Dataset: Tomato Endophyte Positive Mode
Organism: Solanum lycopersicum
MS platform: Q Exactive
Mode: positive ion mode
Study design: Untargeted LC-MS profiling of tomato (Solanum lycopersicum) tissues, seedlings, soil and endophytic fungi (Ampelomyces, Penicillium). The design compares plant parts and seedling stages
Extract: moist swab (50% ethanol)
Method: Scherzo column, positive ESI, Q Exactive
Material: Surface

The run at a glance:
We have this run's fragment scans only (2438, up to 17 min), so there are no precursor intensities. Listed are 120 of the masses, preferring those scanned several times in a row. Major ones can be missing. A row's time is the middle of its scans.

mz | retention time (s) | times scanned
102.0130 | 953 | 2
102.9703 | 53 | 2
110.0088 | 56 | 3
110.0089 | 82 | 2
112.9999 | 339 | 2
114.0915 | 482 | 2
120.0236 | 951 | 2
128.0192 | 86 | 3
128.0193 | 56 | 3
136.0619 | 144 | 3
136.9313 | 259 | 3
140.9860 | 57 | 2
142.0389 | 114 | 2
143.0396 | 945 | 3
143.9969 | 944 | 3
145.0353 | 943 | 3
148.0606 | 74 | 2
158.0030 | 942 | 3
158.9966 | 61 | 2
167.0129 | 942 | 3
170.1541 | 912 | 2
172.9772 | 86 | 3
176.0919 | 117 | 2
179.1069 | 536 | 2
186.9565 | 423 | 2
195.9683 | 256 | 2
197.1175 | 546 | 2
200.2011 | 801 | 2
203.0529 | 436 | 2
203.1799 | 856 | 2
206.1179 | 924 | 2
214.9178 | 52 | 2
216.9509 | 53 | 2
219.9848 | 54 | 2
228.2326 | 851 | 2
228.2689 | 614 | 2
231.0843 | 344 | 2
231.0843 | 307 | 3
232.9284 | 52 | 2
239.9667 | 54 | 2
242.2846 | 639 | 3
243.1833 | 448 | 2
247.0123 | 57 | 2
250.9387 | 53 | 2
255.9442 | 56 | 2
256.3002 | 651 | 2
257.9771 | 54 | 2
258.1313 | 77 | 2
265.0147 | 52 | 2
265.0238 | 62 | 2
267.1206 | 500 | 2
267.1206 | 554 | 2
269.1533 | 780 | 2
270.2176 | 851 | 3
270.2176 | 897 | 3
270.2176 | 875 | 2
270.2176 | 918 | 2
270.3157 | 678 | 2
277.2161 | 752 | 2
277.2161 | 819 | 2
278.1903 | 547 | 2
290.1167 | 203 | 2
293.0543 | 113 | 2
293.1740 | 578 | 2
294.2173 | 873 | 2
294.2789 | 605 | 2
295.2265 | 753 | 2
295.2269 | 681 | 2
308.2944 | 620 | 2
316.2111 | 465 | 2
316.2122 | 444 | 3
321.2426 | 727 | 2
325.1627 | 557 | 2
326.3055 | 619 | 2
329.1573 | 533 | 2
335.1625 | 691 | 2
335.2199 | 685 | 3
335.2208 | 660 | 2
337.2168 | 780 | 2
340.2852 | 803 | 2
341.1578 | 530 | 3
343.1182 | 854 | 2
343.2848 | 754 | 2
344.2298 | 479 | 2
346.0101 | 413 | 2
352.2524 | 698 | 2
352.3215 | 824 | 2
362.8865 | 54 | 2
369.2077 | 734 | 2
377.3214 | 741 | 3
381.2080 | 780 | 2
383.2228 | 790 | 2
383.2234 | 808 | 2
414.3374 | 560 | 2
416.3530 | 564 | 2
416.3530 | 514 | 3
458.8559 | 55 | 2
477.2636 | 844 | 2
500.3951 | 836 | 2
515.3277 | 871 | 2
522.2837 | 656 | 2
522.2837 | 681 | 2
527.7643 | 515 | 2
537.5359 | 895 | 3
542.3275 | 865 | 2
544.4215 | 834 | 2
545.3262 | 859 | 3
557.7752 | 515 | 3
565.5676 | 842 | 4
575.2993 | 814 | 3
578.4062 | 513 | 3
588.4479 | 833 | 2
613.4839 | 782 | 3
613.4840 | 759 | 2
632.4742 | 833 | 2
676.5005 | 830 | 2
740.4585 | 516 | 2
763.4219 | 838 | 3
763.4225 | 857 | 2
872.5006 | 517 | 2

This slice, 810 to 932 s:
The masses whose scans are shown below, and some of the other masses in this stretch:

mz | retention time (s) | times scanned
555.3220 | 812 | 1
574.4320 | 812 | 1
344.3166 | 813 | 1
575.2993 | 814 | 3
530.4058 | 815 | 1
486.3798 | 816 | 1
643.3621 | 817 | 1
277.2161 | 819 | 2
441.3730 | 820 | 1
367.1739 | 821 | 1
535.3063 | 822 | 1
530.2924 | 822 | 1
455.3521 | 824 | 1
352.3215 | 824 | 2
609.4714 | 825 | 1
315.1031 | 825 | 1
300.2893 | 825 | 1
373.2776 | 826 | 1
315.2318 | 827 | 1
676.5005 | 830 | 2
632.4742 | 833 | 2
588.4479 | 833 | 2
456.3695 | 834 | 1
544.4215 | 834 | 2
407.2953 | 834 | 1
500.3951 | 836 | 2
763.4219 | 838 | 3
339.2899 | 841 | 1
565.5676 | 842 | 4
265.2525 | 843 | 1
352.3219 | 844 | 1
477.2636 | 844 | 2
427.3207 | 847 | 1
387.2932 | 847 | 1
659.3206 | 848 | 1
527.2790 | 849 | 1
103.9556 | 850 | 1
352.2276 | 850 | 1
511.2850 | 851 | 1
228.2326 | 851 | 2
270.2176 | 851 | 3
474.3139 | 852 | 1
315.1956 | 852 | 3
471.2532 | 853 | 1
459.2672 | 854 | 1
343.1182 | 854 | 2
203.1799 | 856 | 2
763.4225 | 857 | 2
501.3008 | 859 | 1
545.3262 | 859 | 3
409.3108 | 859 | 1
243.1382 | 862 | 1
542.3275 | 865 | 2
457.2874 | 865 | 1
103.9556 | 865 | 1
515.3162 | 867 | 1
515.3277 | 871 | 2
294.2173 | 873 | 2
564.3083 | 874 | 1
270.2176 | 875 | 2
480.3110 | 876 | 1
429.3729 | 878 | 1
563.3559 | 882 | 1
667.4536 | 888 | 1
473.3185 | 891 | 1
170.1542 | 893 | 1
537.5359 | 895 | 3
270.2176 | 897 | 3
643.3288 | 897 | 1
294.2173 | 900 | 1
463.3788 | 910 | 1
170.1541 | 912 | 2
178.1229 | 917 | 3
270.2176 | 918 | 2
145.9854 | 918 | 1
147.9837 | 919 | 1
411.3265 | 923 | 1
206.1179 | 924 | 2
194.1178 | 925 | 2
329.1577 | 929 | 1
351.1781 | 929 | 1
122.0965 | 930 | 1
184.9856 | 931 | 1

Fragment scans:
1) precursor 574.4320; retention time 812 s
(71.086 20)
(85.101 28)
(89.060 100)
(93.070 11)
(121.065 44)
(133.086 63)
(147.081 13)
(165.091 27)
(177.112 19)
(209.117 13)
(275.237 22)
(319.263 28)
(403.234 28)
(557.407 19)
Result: Likely formula C31H56O8 ([M+NH4]+, ion C31H60NO8+).
Peaks:
  71.086 = C5H11+
  85.101 = C6H13+
  93.070 = C7H9+
  121.065 = C8H9O+
  147.081 = C10H11O+
  165.091 = C10H13O2+
  209.117 = C12H17O3+
  275.237 = C19H31O+
  403.234 = C20H35O8+
  557.407 = C31H57O8+ loss of NH3
Chance of each structure for C31H56O8 [M+NH4]+:
  0.15 CCCCCCCCCCCc1ccc(OCCOCCOCCOCCOCCOCCOCCO)cc1 (in silico)
  0.85 none of these

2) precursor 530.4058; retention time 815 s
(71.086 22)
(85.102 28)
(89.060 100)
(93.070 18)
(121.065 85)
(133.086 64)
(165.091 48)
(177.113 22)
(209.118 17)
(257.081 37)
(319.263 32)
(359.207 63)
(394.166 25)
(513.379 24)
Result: Likely formula C29H52O7 ([M+NH4]+, ion C29H56NO7+).
Peaks:
  71.086 = C5H11+
  85.102 = C6H13+
  93.070 = C7H9+
  121.065 = C8H9O+
  165.091 = C10H13O2+
  209.118 = C12H17O3+
  359.207 = C18H31O7+
  513.379 = C29H53O7+ loss of NH3

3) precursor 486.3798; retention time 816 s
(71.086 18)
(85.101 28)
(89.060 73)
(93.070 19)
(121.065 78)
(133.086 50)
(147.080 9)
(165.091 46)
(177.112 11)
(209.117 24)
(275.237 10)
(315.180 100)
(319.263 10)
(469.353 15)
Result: The ion is C27H52NO6+.
Peaks:
  71.086 = C5H11+
  85.101 = C6H13+
  93.070 = C7H9+
  121.065 = C8H9O+
  147.080 = C10H11O+
  165.091 = C10H13O2+
  209.117 = C12H17O3+
  315.180 = C16H27O6+
  469.353 = C27H49O6+ loss of NH3

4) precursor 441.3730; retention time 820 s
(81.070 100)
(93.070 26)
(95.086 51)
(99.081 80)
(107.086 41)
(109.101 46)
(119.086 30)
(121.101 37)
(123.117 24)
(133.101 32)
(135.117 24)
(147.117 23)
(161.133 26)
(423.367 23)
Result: The ion is C30H49O2+.
Peaks:
  81.070 = C6H9+
  93.070 = C7H9+
  95.086 = C7H11+
  99.081 = C6H11O+
  107.086 = C8H11+
  109.101 = C8H13+
  119.086 = C9H11+
  121.101 = C9H13+
  123.117 = C9H15+
  133.101 = C10H13+
  135.117 = C10H15+
  147.117 = C11H15+
  161.133 = C12H17+

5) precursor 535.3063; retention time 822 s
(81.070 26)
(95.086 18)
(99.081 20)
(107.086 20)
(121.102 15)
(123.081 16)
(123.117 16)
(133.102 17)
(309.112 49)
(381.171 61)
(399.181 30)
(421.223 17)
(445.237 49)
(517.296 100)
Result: Tentative composition C33H43O6+.
Peaks:
  81.070 = C6H9+
  95.086 = C7H11+
  99.081 = C6H11O+
  107.086 = C8H11+
  121.102 = C9H13+
  123.081 = C8H11O+
  123.117 = C9H15+
  133.102 = C10H13+
  309.112 = C19H17O4+
  381.171 = C23H25O5+
  399.181 = C23H27O6+
  445.237 = C29H33O4+ loss of C4H10O2
  517.296 = C33H41O5+ loss of H2O

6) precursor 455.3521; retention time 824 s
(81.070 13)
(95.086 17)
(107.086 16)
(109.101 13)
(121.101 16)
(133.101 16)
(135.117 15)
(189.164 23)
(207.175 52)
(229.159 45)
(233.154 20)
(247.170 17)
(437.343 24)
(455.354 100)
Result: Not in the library, but it fragments like 22-Hydoxy-2-hopen-1-one (CC(C)(O)C1CCC2(C)C1CCC1(C)C2CCC2C3(C)C(=O)C=CC(C)(C)C3CCC21C) offset by +13.9793 = +O -H2. (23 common, 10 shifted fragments) So [M+H]+ of C30H46O3. Treat the relationship as a lead only.
Peaks:
  81.070 = C6H9+
  95.086 = C7H11+
  107.086 = C8H11+
  109.101 = C8H13+
  121.101 = C9H13+
  133.101 = C10H13+
  135.117 = C10H15+
  189.164 = C14H21+
  229.159 = C16H21O+
  233.154 = C15H21O2+
  247.170 = C16H23O2+
  437.343 = C30H45O2+ loss of H2O
  455.354 = C30H47O3+ precursor

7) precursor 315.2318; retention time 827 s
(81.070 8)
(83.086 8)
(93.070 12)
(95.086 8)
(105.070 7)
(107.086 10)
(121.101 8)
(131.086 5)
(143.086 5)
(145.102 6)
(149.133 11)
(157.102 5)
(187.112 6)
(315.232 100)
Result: The ion is C21H31O2+.
Peaks:
  81.070 = C6H9+
  83.086 = C6H11+
  93.070 = C7H9+
  95.086 = C7H11+
  105.070 = C8H9+
  107.086 = C8H11+
  121.101 = C9H13+
  131.086 = C10H11+
  143.086 = C11H11+
  145.102 = C11H13+
  149.133 = C11H17+
  157.102 = C12H13+
  187.112 = C13H15O+
  315.232 = C21H31O2+ precursor

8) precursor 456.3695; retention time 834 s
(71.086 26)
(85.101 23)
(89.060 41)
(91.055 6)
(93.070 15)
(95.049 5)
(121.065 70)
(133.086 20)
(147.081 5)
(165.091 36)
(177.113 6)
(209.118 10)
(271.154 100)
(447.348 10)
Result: Likely formula C26H46O5 ([M+NH4]+, ion C26H50NO5+).
Peaks:
  71.086 = C5H11+
  85.101 = C6H13+
  91.055 = C7H7+
  93.070 = C7H9+
  95.049 = C6H7O+
  121.065 = C8H9O+
  147.081 = C10H11O+
  165.091 = C10H13O2+
  209.118 = C12H17O3+
  271.154 = C14H23O5+

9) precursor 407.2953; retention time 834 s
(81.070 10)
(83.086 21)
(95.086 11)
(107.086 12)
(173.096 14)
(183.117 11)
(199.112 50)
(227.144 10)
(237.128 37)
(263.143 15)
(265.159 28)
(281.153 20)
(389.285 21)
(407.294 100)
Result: The ion is C28H39O2+.
Peaks:
  81.070 = C6H9+
  83.086 = C6H11+
  95.086 = C7H11+
  107.086 = C8H11+
  173.096 = C12H13O+
  183.117 = C14H15+
  199.112 = C14H15O+
  227.144 = C16H19O+
  237.128 = C17H17O+
  263.143 = C19H19O+
  265.159 = C19H21O+
  281.153 = C19H21O2+
  389.285 = C28H37O+ loss of H2O
  407.294 = C28H39O2+ precursor

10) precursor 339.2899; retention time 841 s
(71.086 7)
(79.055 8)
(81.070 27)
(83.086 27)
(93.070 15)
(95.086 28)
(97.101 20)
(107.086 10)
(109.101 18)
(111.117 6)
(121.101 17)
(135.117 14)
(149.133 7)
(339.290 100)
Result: Likely formula C21H40O4 ([M+H-H2O]+, ion C21H39O3+). Class: Glycerolipids.
Peaks:
  71.086 = C5H11+
  79.055 = C6H7+
  81.070 = C6H9+
  83.086 = C6H11+
  93.070 = C7H9+
  95.086 = C7H11+
  97.101 = C7H13+
  107.086 = C8H11+
  109.101 = C8H13+
  111.117 = C8H15+
  121.101 = C9H13+
  135.117 = C10H15+
  149.133 = C11H17+
  339.290 = C21H39O3+ precursor

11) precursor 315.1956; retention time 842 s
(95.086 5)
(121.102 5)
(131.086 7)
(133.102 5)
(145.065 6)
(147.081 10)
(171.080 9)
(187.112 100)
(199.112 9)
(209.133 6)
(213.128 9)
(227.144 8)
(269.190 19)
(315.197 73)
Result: [M+H]+ of C20H26O3; a weak lead is CC(C)c1ccc2c(c1)C(=O)CC1C(C)(C(=O)O)CCCC21C or something close to it. Class: Prenol lipids.
Peaks:
  95.086 = C7H11+
  121.102 = C9H13+
  131.086 = C10H11+
  133.102 = C10H13+
  145.065 = C10H9O+
  147.081 = C10H11O+
  171.080 = C12H11O+
  187.112 = C13H15O+
  199.112 = C14H15O+
  209.133 = C16H17+
  213.128 = C15H17O+
  227.144 = C16H19O+ loss of C4H8O2
  269.190 = C19H25O+ loss of CH2O2
  315.197 = C20H27O3+ precursor
Chance of each structure for C20H26O3 [M+H]+:
  0.48 CC(C)c1ccc2c(c1)C(=O)CC1C(C)(C(=O)O)CCCC21C
  0.08 CC(C)c1ccc2c(c1)C(=O)CC1C(C)(OC=O)CCCC21C
  0.06 12-Oxograndiflorenic acid, C=C1CC23CCC4C(C)(C(=O)O)CCCC4(C)C2=CC(=O)C1C3
  0.05 CC(C)c1ccc2c(c1)CC(=O)C1C(C)(C(=O)O)CCCC21C
  0.04 CC(C)c1ccc2c(c1)C(=O)CC1(C)C(C(=O)O)CCCC21C
  0.29 none of these

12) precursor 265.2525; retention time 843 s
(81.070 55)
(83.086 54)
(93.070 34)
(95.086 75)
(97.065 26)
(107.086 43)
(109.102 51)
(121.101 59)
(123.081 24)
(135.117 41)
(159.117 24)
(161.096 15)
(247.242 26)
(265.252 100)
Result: The ion is C18H33O+. Class: Fatty Acyls.
Peaks:
  81.070 = C6H9+
  83.086 = C6H11+
  93.070 = C7H9+
  95.086 = C7H11+
  97.065 = C6H9O+
  107.086 = C8H11+
  109.102 = C8H13+
  121.101 = C9H13+
  123.081 = C8H11O+
  135.117 = C10H15+
  247.242 = C18H31+ loss of H2O
  265.252 = C18H33O+ precursor

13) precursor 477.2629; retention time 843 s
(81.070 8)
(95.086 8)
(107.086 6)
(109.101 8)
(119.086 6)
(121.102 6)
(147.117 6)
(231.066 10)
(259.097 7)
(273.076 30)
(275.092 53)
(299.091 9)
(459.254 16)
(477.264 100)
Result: Formula only (level 4): ion C30H37O5+; adduct uncertain.
Peaks:
  81.070 = C6H9+
  95.086 = C7H11+
  107.086 = C8H11+
  109.101 = C8H13+
  119.086 = C9H11+
  121.102 = C9H13+
  147.117 = C11H15+
  231.066 = C13H11O4+
  259.097 = C15H15O4+
  273.076 = C15H13O5+
  275.092 = C15H15O5+
  299.091 = C17H15O5+
  459.254 = C30H35O4+ loss of H2O
  477.264 = C30H37O5+ precursor

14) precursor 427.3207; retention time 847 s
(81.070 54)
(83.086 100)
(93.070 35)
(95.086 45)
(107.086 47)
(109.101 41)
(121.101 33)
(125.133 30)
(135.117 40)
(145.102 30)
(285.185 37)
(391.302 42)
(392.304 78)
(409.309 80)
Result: Mass differences fit H2O to 409.309. Fragments with one fitting formula: 145.102 C11H13+, 135.117 C10H15+, 125.133 C9H17+, 121.101 C9H13+, 109.101 C8H13+, 107.086 C8H11+, 95.086 C7H11+, 93.070 C7H9+, 83.086 C6H11+, 81.070 C6H9+. No confident formula. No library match.

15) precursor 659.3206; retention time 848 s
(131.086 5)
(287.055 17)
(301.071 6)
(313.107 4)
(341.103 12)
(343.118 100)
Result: Tentative formulas, best first: C39H47O9+, score 0.67. If right, neutral C39H46O9, [M+H]+. If C39H47O9+: assigned product ions: 343.118 C19H19O6+, 341.103 C19H17O6+, 313.107 C18H17O5+, 301.071 C16H13O6+, 287.055 C15H11O6+, 131.086 C10H11+. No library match.

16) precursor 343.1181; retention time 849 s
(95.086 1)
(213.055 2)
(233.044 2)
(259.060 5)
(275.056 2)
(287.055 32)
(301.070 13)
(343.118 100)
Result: The ion is C19H19O6+.
Peaks:
  95.086 = C7H11+
  213.055 = C13H9O3+
  233.044 = C12H9O5+
  259.060 = C14H11O5+ loss of C5H8O
  275.056 = C14H11O6+ loss of C5H8
  287.055 = C15H11O6+ loss of C4H8
  301.070 = C16H13O6+ loss of C3H6
  343.118 = C19H19O6+ precursor

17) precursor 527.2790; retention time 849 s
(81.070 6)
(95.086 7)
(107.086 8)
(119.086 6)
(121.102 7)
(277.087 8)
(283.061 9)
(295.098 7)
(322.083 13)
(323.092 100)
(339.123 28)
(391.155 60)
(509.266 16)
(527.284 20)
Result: Tentative formulas, best first: C34H39O5+, score 0.68; C26H43N2O7S+, score 0.22; C32H40NaO5+, score 0.08. If C34H39O5+: assigned product ions: 391.155 C24H23O5+, 339.123 C20H19O5+, 323.092 C19H15O5+, 295.098 C18H15O4+, 283.061 C16H11O5+, 277.087 C18H13O3+, 121.102 C9H13+, 119.086 C9H11+, 107.086 C8H11+, 95.086 C7H11+, 81.070 C6H9+. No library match.

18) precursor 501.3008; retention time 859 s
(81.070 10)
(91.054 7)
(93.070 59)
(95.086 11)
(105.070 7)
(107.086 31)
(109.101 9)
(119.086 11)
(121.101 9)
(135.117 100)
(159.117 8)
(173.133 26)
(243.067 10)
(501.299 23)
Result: Tentative formulas, best first: C33H41O4+, score 0.74; C25H45N2O6S+, score 0.17. If C33H41O4+: peaks explained: 243.067 C14H11O4+, 173.133 C13H17+, 159.117 C12H15+, 135.117 C10H15+, 121.101 C9H13+, 119.086 C9H11+, 109.101 C8H13+, 107.086 C8H11+, 105.070 C8H9+, 95.086 C7H11+, 93.070 C7H9+, 91.054 C7H7+, 81.070 C6H9+. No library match.

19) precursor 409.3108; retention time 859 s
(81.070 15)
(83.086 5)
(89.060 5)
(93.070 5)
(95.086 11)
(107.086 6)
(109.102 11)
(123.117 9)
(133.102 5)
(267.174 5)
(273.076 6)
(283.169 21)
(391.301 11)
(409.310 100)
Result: Tentative composition C28H41O2+. Possibly formed in the source.
Peaks:
  81.070 = C6H9+
  83.086 = C6H11+
  93.070 = C7H9+
  95.086 = C7H11+
  107.086 = C8H11+
  109.102 = C8H13+
  123.117 = C9H15+
  133.102 = C10H13+
  267.174 = C19H23O+
  283.169 = C19H23O2+
  391.301 = C28H39O+ loss of H2O
  409.310 = C28H41O2+ precursor

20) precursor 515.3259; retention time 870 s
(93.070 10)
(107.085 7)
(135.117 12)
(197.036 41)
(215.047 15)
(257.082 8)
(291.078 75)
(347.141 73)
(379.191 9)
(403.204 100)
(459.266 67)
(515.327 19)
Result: Likely formula C31H47O4P ([M+H]+, ion C31H48O4P+).
Peaks:
  93.070 = C7H9+
  107.085 = C8H11+
  135.117 = C10H15+
  197.036 = C9H10O3P+
  215.047 = C9H12O4P+
  291.078 = C15H16O4P+
  347.141 = C19H24O4P+
  403.204 = C23H32O4P+
  459.266 = C27H40O4P+ loss of C4H8
  515.327 = C31H48O4P+ precursor

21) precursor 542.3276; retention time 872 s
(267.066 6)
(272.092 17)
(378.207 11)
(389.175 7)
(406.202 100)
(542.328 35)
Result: Tentative formulas, best first: C35H44NO4+, score 0.63. If C35H44NO4+: fragments: 406.202 C25H28NO4+, 389.175 C25H25O4+, 378.207 C24H28NO3+, 272.092 C15H14NO4+, 267.066 C16H11O4+. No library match.

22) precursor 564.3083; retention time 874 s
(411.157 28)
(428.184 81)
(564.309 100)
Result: Tentative composition C27H47N3NaO6S+.

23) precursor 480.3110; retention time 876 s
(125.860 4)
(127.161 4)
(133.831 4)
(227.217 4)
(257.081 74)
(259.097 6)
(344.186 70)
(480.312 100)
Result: Tentative formulas, best first: C30H42NO4+, score 0.58. If right, neutral C30H41NO4, [M+H]+. If C30H42NO4+: assigned ions: 344.186 C20H26NO4+, 259.097 C15H15O4+, 257.081 C15H13O4+. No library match.

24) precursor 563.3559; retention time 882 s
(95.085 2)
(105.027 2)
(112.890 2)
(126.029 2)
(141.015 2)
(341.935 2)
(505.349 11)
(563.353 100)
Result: Tentative composition C30H52NaO8+.
Peaks:
  95.085 = C7H11+
  505.349 = C28H50NaO6+ loss of C2H2O2
  563.353 = C30H52NaO8+ precursor

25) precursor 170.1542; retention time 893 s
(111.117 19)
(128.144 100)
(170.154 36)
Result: Likely formula C10H19NO ([M+H]+, ion C10H20NO+).
Peaks:
  111.117 = C8H15+ loss of C2H5NO
  128.144 = C8H18N+ loss of C2H2O
  170.154 = C10H20NO+ precursor

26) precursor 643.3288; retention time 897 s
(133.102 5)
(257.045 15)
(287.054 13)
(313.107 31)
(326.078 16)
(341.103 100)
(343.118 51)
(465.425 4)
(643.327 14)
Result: Tentative formulas, best first: C39H47O8+, score 0.13. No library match.

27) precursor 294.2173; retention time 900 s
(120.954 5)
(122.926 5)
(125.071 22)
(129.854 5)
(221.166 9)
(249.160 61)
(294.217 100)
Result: Mass differences fit C2H7N to 249.160. Fragments with one fitting formula: 125.071 C6H9N2O+. Tentative formulas, best first: C16H28N3O2+, score 0.50. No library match.

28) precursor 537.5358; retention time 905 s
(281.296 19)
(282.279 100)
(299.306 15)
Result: Likely N-[2-(hexadecanoylamino)ethyl]hexadecanamide, CCCCCCCCCCCCCCCC(=O)NCCNC(=O)CCCCCCCCCCCCCCC or a close isomer (C34H68N2O2, [M+H]+). Class: Fatty Acyls.
Peaks:
  281.296 = C18H37N2+
  282.279 = C18H36NO+
  299.306 = C18H39N2O+

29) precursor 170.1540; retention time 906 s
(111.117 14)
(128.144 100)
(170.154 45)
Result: Likely formula C10H19NO ([M+H]+, ion C10H20NO+).
Peaks:
  111.117 = C8H15+ loss of C2H5NO
  128.144 = C8H18N+ loss of C2H2O
  170.154 = C10H20NO+ precursor

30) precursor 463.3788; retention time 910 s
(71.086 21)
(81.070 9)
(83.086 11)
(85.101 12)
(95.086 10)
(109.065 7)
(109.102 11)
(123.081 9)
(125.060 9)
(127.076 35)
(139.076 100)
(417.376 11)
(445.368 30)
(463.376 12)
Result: The ion is C29H51O4+.
Peaks:
  71.086 = C5H11+
  81.070 = C6H9+
  83.086 = C6H11+
  85.101 = C6H13+
  95.086 = C7H11+
  109.065 = C7H9O+
  109.102 = C8H13+
  123.081 = C8H11O+
  125.060 = C7H9O2+
  127.076 = C7H11O2+
  139.076 = C8H11O2+
  445.368 = C29H49O3+ loss of H2O
  463.376 = C29H51O4+ precursor

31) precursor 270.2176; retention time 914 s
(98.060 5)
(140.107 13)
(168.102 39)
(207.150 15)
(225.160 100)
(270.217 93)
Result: Likely formula C14H27N3O2 ([M+H]+, ion C14H28N3O2+).
Peaks:
  98.060 = C5H8NO+
  140.107 = C8H14NO+
  168.102 = C9H14NO2+
  207.150 = C12H19N2O+
  225.160 = C12H21N2O2+ loss of C2H7N
  270.217 = C14H28N3O2+ precursor

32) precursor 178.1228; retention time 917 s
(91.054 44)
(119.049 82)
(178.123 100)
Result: The ion is C11H16NO+.
Peaks:
  91.054 = C7H7+ loss of C4H9NO
  119.049 = C8H7O+ loss of C3H9N
  178.123 = C11H16NO+ precursor
Chance of each structure for C11H16NO [M]+:
  0.28 trimethyl(phenacyl)azanium, C[N+](C)(C)CC(=O)c1ccccc1
  0.18 (2-formylphenyl)methyl-trimethylazanium, C[N+](C)(C)Cc1ccccc1C=O
  0.13 [(E)-2-(4-hydroxyphenyl)ethenyl]-trimethylazanium, C[N+](C)(C)C=Cc1ccc(O)cc1
  0.05 trimethyl-(4-methylbenzoyl)azanium, Cc1ccc(C(=O)[N+](C)(C)C)cc1
  0.36 none of these

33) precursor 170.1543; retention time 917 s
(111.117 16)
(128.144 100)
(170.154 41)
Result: Likely formula C10H19NO ([M+H]+, ion C10H20NO+).
Peaks:
  111.117 = C8H15+ loss of C2H5NO
  128.144 = C8H18N+ loss of C2H2O
  170.154 = C10H20NO+ precursor

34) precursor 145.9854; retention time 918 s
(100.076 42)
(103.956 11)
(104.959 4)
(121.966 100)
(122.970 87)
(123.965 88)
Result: Reads as inorganic or metal-containing ion.

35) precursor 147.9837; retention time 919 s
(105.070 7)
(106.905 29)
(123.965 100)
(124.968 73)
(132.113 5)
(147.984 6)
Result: Reads as inorganic or metal-containing ion.

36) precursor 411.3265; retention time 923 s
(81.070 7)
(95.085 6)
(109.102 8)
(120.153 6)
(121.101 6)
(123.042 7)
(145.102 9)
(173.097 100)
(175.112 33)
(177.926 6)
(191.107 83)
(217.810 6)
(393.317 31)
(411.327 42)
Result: The ion is C28H43O2+. Class: Steroids and steroid derivatives.
Peaks:
  81.070 = C6H9+
  95.085 = C7H11+
  109.102 = C8H13+
  121.101 = C9H13+
  145.102 = C11H13+
  173.097 = C12H13O+
  175.112 = C12H15O+
  191.107 = C12H15O2+
  393.317 = C28H41O+ loss of H2O
  411.327 = C28H43O2+ precursor

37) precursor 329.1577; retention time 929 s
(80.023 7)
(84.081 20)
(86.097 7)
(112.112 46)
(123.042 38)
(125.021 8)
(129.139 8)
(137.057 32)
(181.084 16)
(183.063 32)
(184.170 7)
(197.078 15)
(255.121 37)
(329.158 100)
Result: Fragments with one fitting formula: 129.139 C7H17N2+, 112.112 C7H14N+, 86.097 C5H12N+, 84.081 C5H10N+. Commonly read as 84.081 (lysine or pipecolate immonium), though other structures fit. No confident formula. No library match.

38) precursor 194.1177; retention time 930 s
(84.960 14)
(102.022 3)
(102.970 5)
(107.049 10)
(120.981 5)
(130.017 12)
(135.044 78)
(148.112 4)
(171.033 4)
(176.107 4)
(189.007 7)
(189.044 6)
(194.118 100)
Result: The ion is C11H16NO2+. A better scan would help confirm this.
Peaks:
  107.049 = C7H7O+ loss of C4H9NO
  135.044 = C8H7O2+ loss of C3H9N
  148.112 = C10H14N+ loss of CH2O2
  176.107 = C11H14NO+ loss of H2O
  194.118 = C11H16NO2+ precursor

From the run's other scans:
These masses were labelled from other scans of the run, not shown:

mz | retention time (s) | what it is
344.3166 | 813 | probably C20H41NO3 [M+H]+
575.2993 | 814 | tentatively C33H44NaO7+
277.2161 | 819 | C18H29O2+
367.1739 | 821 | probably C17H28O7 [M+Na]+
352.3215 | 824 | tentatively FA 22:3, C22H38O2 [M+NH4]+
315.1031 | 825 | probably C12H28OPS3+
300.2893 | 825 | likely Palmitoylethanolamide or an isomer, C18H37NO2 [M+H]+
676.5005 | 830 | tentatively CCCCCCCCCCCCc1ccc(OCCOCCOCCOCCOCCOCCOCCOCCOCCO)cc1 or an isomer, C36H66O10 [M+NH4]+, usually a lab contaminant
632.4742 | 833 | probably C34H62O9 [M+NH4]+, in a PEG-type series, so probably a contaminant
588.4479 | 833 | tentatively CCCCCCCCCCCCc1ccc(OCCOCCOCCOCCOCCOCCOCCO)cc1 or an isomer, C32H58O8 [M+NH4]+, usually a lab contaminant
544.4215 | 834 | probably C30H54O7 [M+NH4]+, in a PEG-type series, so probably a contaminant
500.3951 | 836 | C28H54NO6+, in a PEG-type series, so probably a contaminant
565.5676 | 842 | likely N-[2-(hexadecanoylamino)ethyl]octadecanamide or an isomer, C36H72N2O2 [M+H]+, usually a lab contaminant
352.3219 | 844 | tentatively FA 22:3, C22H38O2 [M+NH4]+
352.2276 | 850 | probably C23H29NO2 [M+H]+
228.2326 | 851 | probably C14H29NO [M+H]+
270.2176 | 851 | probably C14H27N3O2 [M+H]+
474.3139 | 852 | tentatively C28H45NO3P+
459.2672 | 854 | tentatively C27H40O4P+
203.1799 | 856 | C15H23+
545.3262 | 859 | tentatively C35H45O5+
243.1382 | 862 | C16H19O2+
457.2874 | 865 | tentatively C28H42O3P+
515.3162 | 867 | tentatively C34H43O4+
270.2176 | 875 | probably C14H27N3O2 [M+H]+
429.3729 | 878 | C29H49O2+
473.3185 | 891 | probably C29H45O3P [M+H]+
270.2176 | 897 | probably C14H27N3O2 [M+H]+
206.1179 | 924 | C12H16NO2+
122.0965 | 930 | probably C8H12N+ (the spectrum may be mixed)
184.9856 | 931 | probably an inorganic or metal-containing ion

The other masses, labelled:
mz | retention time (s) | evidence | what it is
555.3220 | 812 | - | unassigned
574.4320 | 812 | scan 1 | probably C31H56O8 [M+NH4]+
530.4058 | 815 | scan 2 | probably C29H52O7 [M+NH4]+
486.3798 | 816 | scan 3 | C27H52NO6+
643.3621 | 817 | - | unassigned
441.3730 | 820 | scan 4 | C30H49O2+
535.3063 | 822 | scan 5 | tentatively C33H43O6+
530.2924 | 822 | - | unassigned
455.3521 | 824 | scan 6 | probably C30H46O3 [M+H]+
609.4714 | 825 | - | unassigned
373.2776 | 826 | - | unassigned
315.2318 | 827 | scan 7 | C21H31O2+
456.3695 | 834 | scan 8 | probably C26H46O5 [M+NH4]+, in a PEG-type series, so probably a contaminant
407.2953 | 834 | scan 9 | C28H39O2+
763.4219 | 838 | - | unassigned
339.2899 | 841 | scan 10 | probably C21H40O4 [M+H-H2O]+
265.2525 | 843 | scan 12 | C18H33O+
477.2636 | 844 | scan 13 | C30H37O5+
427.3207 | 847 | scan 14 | unassigned
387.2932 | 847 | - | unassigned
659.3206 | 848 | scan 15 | unassigned
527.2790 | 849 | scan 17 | unassigned
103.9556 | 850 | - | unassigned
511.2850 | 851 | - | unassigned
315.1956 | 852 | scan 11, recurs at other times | tentatively CC(C)c1ccc2c(c1)C(=O)CC1C(C)(C(=O)O)CCCC21C or an isomer, C20H26O3 [M+H]+ (perhaps background, or a peak's tail)
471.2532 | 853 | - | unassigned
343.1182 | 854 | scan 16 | C19H19O6+
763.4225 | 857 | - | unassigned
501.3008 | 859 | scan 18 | unassigned
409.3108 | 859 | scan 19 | tentatively C28H41O2+
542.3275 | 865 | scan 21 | unassigned
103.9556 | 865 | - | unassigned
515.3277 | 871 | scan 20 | probably C31H47O4P [M+H]+
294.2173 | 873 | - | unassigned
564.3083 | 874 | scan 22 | tentatively C27H47N3NaO6S+
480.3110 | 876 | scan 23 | unassigned
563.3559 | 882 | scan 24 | tentatively C30H52NaO8+
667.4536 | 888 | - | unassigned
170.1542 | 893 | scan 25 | probably C10H19NO [M+H]+
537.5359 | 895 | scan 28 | likely N-[2-(hexadecanoylamino)ethyl]hexadecanamide or an isomer, C34H68N2O2 [M+H]+, usually a lab contaminant
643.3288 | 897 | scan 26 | unassigned
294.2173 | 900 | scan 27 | unassigned
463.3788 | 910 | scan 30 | C29H51O4+
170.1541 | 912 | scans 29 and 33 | probably C10H19NO [M+H]+
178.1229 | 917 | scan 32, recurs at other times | C11H16NO+ (perhaps background, or a peak's tail)
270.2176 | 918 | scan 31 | probably C14H27N3O2 [M+H]+
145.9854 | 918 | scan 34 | probably an inorganic or metal-containing ion
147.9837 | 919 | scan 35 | probably an inorganic or metal-containing ion
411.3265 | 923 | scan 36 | C28H43O2+
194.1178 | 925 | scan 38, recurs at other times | probably C11H16NO2+ (perhaps background, or a peak's tail)
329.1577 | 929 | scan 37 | unassigned
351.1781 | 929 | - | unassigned